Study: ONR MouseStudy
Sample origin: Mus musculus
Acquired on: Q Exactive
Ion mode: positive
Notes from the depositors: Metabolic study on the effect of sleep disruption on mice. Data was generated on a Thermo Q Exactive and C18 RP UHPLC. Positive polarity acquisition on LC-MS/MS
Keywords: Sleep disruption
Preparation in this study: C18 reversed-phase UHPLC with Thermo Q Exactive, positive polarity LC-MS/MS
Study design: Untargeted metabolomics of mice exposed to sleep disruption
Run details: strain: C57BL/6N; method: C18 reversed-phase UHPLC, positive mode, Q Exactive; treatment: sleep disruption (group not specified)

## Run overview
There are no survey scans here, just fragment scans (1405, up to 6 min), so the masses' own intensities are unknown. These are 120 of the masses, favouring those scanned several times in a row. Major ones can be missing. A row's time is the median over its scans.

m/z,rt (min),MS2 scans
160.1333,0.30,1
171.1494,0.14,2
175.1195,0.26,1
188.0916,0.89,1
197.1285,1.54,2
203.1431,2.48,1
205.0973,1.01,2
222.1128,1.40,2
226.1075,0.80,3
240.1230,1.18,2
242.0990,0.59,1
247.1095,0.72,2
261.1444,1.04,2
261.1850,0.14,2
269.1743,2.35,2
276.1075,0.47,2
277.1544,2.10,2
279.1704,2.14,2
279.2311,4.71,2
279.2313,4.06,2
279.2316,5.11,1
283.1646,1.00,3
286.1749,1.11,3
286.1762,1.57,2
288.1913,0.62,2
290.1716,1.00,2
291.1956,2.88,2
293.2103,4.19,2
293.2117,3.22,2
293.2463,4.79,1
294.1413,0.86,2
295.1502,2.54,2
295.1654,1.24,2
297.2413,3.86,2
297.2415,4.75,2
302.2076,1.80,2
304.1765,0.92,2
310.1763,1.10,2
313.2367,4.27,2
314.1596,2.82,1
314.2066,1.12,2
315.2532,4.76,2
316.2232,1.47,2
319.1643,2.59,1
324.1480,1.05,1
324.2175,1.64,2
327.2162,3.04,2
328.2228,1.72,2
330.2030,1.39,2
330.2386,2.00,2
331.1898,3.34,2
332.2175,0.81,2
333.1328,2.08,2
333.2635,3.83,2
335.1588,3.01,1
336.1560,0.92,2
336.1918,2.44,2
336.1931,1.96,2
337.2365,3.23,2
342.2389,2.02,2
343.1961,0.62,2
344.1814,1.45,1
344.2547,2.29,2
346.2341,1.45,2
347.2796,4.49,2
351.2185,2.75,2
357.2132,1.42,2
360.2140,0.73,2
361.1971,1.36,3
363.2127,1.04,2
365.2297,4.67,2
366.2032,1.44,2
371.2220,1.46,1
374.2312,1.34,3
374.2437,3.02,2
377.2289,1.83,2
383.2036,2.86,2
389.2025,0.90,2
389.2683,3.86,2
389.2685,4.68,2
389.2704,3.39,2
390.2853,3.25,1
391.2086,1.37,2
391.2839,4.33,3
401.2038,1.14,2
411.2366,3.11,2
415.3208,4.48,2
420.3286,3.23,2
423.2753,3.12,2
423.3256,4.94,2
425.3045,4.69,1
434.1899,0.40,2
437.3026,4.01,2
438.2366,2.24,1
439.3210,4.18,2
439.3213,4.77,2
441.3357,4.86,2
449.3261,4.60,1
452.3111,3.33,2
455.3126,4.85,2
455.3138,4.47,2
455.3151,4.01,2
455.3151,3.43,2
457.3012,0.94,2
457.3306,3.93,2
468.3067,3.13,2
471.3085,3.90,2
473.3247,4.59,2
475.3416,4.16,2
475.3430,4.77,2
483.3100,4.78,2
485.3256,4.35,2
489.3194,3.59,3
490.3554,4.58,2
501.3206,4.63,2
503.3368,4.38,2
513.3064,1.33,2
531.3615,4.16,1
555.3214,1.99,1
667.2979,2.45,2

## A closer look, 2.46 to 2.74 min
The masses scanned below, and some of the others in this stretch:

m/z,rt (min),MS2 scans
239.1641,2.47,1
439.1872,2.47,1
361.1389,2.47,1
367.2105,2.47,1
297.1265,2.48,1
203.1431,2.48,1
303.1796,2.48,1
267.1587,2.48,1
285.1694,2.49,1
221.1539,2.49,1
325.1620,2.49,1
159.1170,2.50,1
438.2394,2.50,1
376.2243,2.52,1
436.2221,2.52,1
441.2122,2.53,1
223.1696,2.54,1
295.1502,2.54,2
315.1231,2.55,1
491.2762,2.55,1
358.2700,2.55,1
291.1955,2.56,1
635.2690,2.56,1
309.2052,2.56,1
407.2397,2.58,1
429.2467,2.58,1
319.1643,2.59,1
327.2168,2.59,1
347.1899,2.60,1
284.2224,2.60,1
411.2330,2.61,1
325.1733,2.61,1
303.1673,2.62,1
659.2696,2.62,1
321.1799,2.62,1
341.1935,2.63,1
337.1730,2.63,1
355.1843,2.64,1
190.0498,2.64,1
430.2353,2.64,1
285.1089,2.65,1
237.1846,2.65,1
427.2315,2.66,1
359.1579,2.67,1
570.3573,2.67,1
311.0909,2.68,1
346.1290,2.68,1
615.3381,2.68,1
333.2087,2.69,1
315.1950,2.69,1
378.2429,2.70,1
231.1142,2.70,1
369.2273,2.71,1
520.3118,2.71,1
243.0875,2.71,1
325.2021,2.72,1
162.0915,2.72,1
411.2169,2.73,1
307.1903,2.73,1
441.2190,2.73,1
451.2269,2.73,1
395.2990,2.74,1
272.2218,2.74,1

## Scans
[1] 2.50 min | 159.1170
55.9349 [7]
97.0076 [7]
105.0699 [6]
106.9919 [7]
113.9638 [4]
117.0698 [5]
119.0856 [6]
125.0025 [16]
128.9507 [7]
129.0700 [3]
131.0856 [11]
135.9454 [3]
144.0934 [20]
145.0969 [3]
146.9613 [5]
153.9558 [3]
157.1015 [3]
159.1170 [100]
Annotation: Tentative composition C12H15+.

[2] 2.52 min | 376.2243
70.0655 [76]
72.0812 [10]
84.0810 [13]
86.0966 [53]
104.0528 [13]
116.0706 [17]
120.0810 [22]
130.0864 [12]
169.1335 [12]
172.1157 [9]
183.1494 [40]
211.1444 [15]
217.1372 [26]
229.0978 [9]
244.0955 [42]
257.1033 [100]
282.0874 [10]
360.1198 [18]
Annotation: Ion C20H30N3O4+, likely [M+H]+ of C20H29N3O4; structure open. A better scan would help confirm this. Confidence 0.81.
Ranked candidates for C20H29N3O4 [M+H]+:
Ile-Phe-Pro, CCC(C)C(N)C(=O)NC(Cc1ccccc1)C(=O)N1CCCC1C(=O)O (15%)
Leu-Phe-Pro, CC(C)CC(N)C(=O)NC(Cc1ccccc1)C(=O)N1CCCC1C(=O)O (8%)
Phe-Ile-Pro, CCC(C)C(NC(=O)C(N)Cc1ccccc1)C(=O)N1CCCC1C(=O)O (4%)
other (73%)

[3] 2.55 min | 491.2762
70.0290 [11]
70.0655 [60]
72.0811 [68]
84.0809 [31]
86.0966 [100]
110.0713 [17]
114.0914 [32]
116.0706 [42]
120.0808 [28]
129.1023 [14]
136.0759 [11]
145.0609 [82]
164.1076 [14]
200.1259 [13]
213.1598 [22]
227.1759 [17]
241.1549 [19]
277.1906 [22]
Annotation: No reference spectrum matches. Candidate ion formulas, none certain: C26H39N2O7+ 0.13. Small ions: 145.0609 C5H9N2O3+, 116.0706 C5H10NO2+, 86.0966 C5H12N+, 72.0811 C4H10N+, 70.0655 C4H8N+. Often a marker: 86.0966 (leucine or isoleucine immonium), 70.0655 (proline immonium); isomers are possible.

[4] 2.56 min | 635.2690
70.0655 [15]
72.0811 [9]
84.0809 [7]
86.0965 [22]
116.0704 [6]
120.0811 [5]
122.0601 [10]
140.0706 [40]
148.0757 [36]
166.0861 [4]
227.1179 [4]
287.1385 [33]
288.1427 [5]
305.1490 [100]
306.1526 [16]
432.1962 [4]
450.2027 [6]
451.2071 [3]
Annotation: Ion C33H39N4O9+, likely [M+H]+ of C33H38N4O9; structure open. A better scan would help confirm this. Confidence 0.83.

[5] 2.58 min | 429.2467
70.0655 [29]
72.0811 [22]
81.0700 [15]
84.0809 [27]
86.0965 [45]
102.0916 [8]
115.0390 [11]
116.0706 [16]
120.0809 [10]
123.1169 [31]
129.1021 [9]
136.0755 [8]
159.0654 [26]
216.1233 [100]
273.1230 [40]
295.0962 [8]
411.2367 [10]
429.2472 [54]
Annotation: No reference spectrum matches. Formula: undetermined. Small ions: 123.1169 C9H15+, 86.0965 C5H12N+, 84.0809 C5H10N+, 72.0811 C4H10N+, 70.0655 C4H8N+. Often a marker: 86.0965 (leucine or isoleucine immonium), 84.0809 (lysine or pipecolate immonium), 70.0655 (proline immonium); isomers are possible.

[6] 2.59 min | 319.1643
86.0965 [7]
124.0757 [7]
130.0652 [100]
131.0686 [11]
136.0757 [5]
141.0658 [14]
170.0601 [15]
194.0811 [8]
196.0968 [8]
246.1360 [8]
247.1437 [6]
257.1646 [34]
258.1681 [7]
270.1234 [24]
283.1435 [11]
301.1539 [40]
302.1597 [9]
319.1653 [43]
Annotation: Ion C17H23N2O4+, likely [M+H]+ of C17H22N2O4; structure open. Confidence 0.80.

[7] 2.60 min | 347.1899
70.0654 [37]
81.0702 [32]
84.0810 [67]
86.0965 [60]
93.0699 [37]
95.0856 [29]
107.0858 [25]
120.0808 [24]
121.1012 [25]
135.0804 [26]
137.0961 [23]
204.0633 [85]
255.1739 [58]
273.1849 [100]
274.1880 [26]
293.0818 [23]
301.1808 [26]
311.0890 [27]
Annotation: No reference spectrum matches. Formula: undetermined. Small ions: 93.0699 C7H9+, 86.0965 C5H12N+, 84.0810 C5H10N+, 81.0702 C6H9+, 70.0654 C4H8N+. Often a marker: 86.0965 (leucine or isoleucine immonium), 84.0810 (lysine or pipecolate immonium), 70.0654 (proline immonium); isomers are possible.

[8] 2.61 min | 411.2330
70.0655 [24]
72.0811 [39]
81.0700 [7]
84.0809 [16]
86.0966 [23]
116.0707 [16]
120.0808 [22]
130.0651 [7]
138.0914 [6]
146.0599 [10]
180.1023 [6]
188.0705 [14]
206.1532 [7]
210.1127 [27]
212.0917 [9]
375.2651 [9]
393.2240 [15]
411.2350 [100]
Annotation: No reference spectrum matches. Candidate ion formulas, none certain: C17H35N2O9+ 0.78. The first would be C17H34N2O9 as [M+H]+. Assuming C17H35N2O9+: peaks explained: 210.1127 C11H16NO3+, 86.0966 C5H12N+, 72.0811 C4H10N+, 70.0655 C4H8N+. Losses from the precursor: H2O to 393.2240.

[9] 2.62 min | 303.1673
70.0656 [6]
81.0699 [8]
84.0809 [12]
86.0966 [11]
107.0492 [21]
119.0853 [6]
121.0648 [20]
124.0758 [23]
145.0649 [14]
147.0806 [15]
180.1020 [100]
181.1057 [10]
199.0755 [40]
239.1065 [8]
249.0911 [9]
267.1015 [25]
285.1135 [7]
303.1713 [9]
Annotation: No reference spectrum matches. Formula: undetermined. Small ions: 119.0853 C9H11+, 86.0966 C5H12N+, 84.0809 C5H10N+, 81.0699 C6H9+, 70.0656 C4H8N+.

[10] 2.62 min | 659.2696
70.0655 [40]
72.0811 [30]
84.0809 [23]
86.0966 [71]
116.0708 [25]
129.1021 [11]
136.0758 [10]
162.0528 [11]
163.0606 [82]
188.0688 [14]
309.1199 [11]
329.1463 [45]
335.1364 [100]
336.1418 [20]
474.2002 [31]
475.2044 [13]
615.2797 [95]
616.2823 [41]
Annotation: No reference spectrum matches. Formula: undetermined. Losses from the precursor: CO2 to 615.2797. Small ions: 116.0708 C5H10NO2+, 86.0966 C5H12N+, 84.0809 C5H10N+, 72.0811 C4H10N+, 70.0655 C4H8N+. Often a marker: 86.0966 (leucine or isoleucine immonium), 84.0809 (lysine or pipecolate immonium), 70.0655 (proline immonium); isomers are possible.

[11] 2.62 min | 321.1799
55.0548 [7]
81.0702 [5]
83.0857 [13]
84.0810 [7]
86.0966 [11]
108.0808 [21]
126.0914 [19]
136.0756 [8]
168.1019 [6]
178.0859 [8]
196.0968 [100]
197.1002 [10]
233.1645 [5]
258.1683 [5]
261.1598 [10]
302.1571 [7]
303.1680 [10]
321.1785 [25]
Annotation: Assigned product ions: 261.1598 C15H21N2O2+, 196.0968 C10H14NO3+, 126.0914 C7H12NO+, 108.0808 C7H10N+, 86.0966 C5H12N+, 83.0857 C6H11+. Tentative composition C17H25N2O4+. Confidence 0.81.

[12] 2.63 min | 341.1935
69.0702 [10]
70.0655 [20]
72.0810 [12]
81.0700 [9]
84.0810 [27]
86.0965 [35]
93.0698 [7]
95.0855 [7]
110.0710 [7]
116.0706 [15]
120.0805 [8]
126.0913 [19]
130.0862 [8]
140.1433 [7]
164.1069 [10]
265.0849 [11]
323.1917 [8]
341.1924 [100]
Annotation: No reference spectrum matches. Candidate ion formulas, none certain: C14H25N6O4+ 0.09. Small ions: 116.0706 C5H10NO2+, 86.0965 C5H12N+, 84.0810 C5H10N+, 72.0810 C4H10N+, 70.0655 C4H8N+. Often a marker: 86.0965 (leucine or isoleucine immonium), 84.0810 (lysine or pipecolate immonium), 70.0655 (proline immonium); isomers are possible.

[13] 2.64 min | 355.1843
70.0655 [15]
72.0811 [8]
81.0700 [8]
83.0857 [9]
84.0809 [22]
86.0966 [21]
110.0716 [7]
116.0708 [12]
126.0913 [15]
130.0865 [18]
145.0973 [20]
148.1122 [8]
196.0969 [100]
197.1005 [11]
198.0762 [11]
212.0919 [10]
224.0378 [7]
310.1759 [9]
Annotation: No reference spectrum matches. Formula: undetermined. Small ions: 145.0973 C6H13N2O2+, 130.0865 C6H12NO2+, 86.0966 C5H12N+, 84.0809 C5H10N+, 70.0655 C4H8N+. Often a marker: 86.0966 (leucine or isoleucine immonium), 84.0809 (lysine or pipecolate immonium), 70.0655 (proline immonium); isomers are possible.

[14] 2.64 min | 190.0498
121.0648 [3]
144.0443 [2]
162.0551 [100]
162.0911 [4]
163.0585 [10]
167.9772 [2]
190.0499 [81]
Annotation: Likely Kynurenic acid, O=C(O)c1cc(=O)c2ccccc2[nH]1 (C10H7NO3, [M+H]+). Confidence 0.78. Likely class: Quinolines and derivatives.
Ranked candidates for C10H7NO3 [M+H]+:
Kynurenic acid, O=C(O)c1cc(=O)c2ccccc2[nH]1 (78%)
8-hydroxy-2-quinolinecarboxylic acid, O=C(O)c1ccc2cccc(O)c2n1 (5%)
other (17%)

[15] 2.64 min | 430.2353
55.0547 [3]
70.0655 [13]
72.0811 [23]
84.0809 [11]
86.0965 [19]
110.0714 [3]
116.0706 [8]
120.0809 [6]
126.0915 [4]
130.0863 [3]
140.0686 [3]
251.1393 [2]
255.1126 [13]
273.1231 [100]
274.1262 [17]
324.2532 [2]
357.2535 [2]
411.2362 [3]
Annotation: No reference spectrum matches. Formula: undetermined. Small ions: 116.0706 C5H10NO2+, 86.0965 C5H12N+, 84.0809 C5H10N+, 72.0811 C4H10N+, 70.0655 C4H8N+. Often a marker: 86.0965 (leucine or isoleucine immonium); isomers are possible.

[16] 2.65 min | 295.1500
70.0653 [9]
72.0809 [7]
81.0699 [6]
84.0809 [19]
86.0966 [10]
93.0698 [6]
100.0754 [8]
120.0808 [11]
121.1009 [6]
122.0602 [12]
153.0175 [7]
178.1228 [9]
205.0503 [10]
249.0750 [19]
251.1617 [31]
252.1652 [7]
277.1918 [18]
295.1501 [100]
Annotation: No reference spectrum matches. Formula: undetermined. Losses from the precursor: CO2 to 251.1617. Small ions: 93.0698 C7H9+, 86.0966 C5H12N+, 84.0809 C5H10N+, 72.0809 C4H10N+, 70.0653 C4H8N+. Often a marker: 86.0966 (leucine or isoleucine immonium), 84.0809 (lysine or pipecolate immonium), 70.0653 (proline immonium); isomers are possible.

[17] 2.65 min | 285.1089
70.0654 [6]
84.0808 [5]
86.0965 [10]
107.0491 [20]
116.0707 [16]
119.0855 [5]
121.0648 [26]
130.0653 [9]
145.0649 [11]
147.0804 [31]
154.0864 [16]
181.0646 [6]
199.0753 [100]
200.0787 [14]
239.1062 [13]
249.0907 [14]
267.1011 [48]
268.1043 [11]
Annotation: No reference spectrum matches. Formula: undetermined. Small ions: 119.0855 C9H11+, 116.0707 C5H10NO2+, 86.0965 C5H12N+, 84.0808 C5H10N+, 70.0654 C4H8N+.

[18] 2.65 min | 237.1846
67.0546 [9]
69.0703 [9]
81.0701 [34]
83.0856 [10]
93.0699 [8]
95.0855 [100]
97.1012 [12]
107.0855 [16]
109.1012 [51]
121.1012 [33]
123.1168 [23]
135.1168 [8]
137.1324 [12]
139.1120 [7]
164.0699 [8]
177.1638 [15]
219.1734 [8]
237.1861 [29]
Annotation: Ion C15H25O2+, likely [M+H]+ of C15H24O2; structure open. Confidence 0.87.

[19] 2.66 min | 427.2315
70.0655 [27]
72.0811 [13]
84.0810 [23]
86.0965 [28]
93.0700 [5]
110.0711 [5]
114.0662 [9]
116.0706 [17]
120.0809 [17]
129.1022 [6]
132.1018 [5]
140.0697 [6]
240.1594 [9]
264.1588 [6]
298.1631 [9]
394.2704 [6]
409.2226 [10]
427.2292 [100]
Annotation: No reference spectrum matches. Formula: undetermined. Losses from the precursor: H2O to 409.2226. Small ions: 120.0809 C8H10N+, 116.0706 C5H10NO2+, 86.0965 C5H12N+, 84.0810 C5H10N+, 70.0655 C4H8N+. Often a marker: 120.0809 (phenylalanine immonium), 86.0965 (leucine or isoleucine immonium), 84.0810 (lysine or pipecolate immonium); isomers are possible.

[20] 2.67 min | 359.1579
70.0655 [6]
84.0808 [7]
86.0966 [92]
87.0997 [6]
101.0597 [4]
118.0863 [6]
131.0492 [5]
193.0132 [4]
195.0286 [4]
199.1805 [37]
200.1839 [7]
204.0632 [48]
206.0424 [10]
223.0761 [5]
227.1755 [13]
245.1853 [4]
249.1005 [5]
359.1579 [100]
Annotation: Ion C17H24N2NaO5+, likely [M+Na]+ of C17H24N2O5; structure open. A better scan would help confirm this. Confidence 0.72.

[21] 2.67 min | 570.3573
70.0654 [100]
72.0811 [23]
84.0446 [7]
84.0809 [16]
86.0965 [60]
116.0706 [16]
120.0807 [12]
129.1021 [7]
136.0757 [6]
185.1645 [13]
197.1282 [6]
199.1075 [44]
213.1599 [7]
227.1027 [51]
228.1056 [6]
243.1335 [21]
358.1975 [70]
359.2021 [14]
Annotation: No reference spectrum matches. Formula: undetermined. Small ions: 116.0706 C5H10NO2+, 86.0965 C5H12N+, 84.0809 C5H10N+, 72.0811 C4H10N+, 70.0654 C4H8N+. Often a marker: 86.0965 (leucine or isoleucine immonium), 84.0809 (lysine or pipecolate immonium), 70.0654 (proline immonium); isomers are possible.

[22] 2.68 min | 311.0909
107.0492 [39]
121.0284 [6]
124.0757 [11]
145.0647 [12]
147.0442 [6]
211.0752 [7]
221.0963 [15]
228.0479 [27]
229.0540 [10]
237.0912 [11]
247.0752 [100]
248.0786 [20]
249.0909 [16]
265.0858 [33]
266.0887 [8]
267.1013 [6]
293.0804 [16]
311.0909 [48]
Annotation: Fragment formulas: 293.0804 C18H13O4+, 265.0858 C17H13O3+, 249.0909 C17H13O2+, 247.0752 C17H11O2+, 221.0963 C16H13O+, 107.0492 C7H7O+. Ion formula C18H15O5+; adduct and structure open. Confidence 0.99.

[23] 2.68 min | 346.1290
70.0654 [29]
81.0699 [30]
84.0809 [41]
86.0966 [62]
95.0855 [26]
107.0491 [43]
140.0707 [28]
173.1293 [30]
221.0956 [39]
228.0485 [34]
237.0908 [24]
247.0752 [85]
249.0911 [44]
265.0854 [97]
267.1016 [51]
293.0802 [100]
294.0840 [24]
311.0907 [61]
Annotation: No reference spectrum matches. Candidate ion formulas, none certain: C18H20NO6+ 0.71. Losses from the precursor: H2O + NH3 to 311.0907. Small ions: 95.0855 C7H11+, 86.0966 C5H12N+, 84.0809 C5H10N+, 81.0699 C6H9+, 70.0654 C4H8N+. Often a marker: 86.0966 (leucine or isoleucine immonium), 84.0809 (lysine or pipecolate immonium), 70.0654 (proline immonium); isomers are possible.

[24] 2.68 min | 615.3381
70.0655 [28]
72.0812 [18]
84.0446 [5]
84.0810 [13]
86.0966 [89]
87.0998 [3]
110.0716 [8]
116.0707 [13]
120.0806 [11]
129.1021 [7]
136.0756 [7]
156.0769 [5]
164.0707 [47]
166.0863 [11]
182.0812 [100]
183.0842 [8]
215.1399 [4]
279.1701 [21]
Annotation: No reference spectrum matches. Formula: undetermined. Small ions: 116.0707 C5H10NO2+, 86.0966 C5H12N+, 84.0810 C5H10N+, 72.0812 C4H10N+, 70.0655 C4H8N+. Often a marker: 86.0966 (leucine or isoleucine immonium), 70.0655 (proline immonium); isomers are possible.

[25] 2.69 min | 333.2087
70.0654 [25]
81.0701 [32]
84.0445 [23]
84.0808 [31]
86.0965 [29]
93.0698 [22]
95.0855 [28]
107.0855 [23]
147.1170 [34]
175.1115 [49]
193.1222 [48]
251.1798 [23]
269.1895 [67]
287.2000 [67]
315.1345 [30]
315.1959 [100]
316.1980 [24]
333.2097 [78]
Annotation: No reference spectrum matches. Formula: undetermined. Small ions: 147.1170 C11H15+, 95.0855 C7H11+, 86.0965 C5H12N+, 84.0808 C5H10N+, 81.0701 C6H9+. Often a marker: 86.0965 (leucine or isoleucine immonium), 84.0808 (lysine or pipecolate immonium); isomers are possible.

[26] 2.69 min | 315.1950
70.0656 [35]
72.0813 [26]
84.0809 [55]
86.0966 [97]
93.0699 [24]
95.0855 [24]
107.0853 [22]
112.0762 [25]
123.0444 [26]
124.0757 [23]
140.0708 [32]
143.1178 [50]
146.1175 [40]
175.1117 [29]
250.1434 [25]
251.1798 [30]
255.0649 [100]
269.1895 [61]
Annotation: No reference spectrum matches. Formula: undetermined. Losses from the precursor: CH2O2 to 269.1895, CH2O2 + H2O to 251.1798. Small ions: 123.0444 C7H7O2+, 86.0966 C5H12N+, 84.0809 C5H10N+, 72.0813 C4H10N+, 70.0656 C4H8N+. Often a marker: 86.0966 (leucine or isoleucine immonium), 84.0809 (lysine or pipecolate immonium), 70.0656 (proline immonium); isomers are possible.

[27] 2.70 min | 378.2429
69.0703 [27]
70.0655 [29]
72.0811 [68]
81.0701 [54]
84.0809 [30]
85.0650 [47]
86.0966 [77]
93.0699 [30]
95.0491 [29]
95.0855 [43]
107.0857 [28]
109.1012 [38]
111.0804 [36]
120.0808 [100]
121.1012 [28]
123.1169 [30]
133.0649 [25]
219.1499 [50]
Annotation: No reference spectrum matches. Candidate ion formulas, none certain: C25H32NO2+ 0.65. Small ions: 120.0808 C8H10N+, 95.0855 C7H11+, 86.0966 C5H12N+, 81.0701 C6H9+, 72.0811 C4H10N+. Often a marker: 120.0808 (phenylalanine immonium), 86.0966 (leucine or isoleucine immonium); isomers are possible.

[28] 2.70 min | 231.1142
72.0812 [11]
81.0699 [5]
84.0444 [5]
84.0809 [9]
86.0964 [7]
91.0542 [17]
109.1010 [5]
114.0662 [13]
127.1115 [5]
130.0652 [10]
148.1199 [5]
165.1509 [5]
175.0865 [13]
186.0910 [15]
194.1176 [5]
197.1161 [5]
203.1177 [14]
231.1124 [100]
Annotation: Ion formula C13H15N2O2+; adduct and structure open. Confidence 0.96. Likely class: Carboxylic acids and derivatives. A better scan would help confirm this.
Ranked candidates:
O=C1NC2CCC(=O)N2C1Cc1ccccc1 as [M+H]+ (6%)
3-benzyl-6-(2-hydroxyethyl)piperazine-2,5-dione, O=C1NC(Cc2ccccc2)C(=O)NC1CCO as [M+H-H2O]+ (4%)
other (90%)

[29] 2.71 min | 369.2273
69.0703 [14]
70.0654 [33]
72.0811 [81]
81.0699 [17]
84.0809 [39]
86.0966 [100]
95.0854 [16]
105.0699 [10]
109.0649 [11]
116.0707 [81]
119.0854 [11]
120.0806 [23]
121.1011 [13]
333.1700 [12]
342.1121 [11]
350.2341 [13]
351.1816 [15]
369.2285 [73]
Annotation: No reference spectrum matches. Candidate ion formulas, none certain: C21H29N4O2+ 0.10. Small ions: 116.0707 C5H10NO2+, 86.0966 C5H12N+, 84.0809 C5H10N+, 72.0811 C4H10N+, 70.0654 C4H8N+. Often a marker: 86.0966 (leucine or isoleucine immonium), 84.0809 (lysine or pipecolate immonium), 70.0654 (proline immonium); isomers are possible.

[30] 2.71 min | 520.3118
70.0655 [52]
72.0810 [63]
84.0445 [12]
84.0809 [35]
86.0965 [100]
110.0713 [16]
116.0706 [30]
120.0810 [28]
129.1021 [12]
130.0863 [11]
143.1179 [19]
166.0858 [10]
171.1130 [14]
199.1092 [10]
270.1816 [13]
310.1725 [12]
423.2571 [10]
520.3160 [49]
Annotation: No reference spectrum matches. Formula: undetermined. Small ions: 116.0706 C5H10NO2+, 86.0965 C5H12N+, 84.0809 C5H10N+, 72.0810 C4H10N+, 70.0655 C4H8N+. Often a marker: 86.0965 (leucine or isoleucine immonium), 84.0809 (lysine or pipecolate immonium), 70.0655 (proline immonium); isomers are possible.

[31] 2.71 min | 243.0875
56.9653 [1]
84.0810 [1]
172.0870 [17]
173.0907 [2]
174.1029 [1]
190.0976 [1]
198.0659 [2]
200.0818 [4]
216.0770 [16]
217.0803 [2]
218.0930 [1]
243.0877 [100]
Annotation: [M+H]+, C12H10N4O2, c1(C)cc2nc3c(=O)[nH]c(=O)[nH]c3nc2cc1C, lumichrome [level 2]. Class: Organoheterocyclic compounds > Pteridines and derivatives.

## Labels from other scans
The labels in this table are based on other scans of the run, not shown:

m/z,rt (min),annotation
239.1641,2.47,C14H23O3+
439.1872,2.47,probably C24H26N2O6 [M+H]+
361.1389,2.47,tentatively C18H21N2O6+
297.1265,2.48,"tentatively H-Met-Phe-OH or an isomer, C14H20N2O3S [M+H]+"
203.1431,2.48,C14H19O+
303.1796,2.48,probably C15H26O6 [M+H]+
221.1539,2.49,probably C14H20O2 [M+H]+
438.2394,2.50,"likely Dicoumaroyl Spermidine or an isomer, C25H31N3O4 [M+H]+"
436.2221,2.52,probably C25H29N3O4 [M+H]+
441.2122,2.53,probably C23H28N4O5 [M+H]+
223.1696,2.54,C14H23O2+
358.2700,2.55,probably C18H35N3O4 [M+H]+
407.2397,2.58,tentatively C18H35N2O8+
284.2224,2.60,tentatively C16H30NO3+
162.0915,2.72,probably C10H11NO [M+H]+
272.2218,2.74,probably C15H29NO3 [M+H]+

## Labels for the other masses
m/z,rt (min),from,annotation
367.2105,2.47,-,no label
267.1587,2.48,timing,probably [M+H-2H2O]+ of the molecule that gives 303.1796 (C15H26O6)
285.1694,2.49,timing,probably [M+H-H2O]+ of the molecule that gives 303.1796 (C15H26O6)
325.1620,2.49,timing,probably [M+Na]+ of the molecule that gives 303.1796 (C15H26O6)
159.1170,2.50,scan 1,tentatively C12H15+
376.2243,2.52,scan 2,probably C20H29N3O4 [M+H]+
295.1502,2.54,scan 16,no label
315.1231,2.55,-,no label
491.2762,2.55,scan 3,no label
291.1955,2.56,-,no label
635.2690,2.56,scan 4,probably C33H38N4O9 [M+H]+
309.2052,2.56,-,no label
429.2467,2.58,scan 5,no label
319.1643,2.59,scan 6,probably C17H22N2O4 [M+H]+
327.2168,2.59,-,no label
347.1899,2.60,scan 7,no label
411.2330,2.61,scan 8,no label
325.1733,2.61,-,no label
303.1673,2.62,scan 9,no label
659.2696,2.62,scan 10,no label
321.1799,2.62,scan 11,tentatively C17H25N2O4+
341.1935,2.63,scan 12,no label
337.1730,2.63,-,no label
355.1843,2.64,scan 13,no label
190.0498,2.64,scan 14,"likely Kynurenic acid, C10H7NO3 [M+H]+"
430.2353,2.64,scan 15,no label
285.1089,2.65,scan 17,no label
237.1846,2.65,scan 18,probably C15H24O2 [M+H]+
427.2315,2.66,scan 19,no label
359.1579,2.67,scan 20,probably C17H24N2O5 [M+Na]+
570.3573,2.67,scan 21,no label
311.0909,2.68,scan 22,C18H15O5+
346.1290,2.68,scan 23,no label
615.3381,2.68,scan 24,no label
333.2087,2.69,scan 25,no label
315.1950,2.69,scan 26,no label
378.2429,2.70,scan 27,no label
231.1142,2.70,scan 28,probably C13H15N2O2+
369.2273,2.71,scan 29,no label
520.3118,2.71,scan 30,no label
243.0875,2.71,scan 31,"putatively lumichrome, C12H10N4O2 [M+H]+"
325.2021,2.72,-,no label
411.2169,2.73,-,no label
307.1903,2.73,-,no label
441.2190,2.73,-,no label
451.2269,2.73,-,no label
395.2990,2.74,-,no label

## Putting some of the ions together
- At 2.48 min, 4 masses probably come from one molecule, C15H26O6: 303.1796 [M+H]+, 325.1620 [M+Na]+, 285.1694 [M+H-H2O]+ and 267.1587 [M+H-2H2O]+.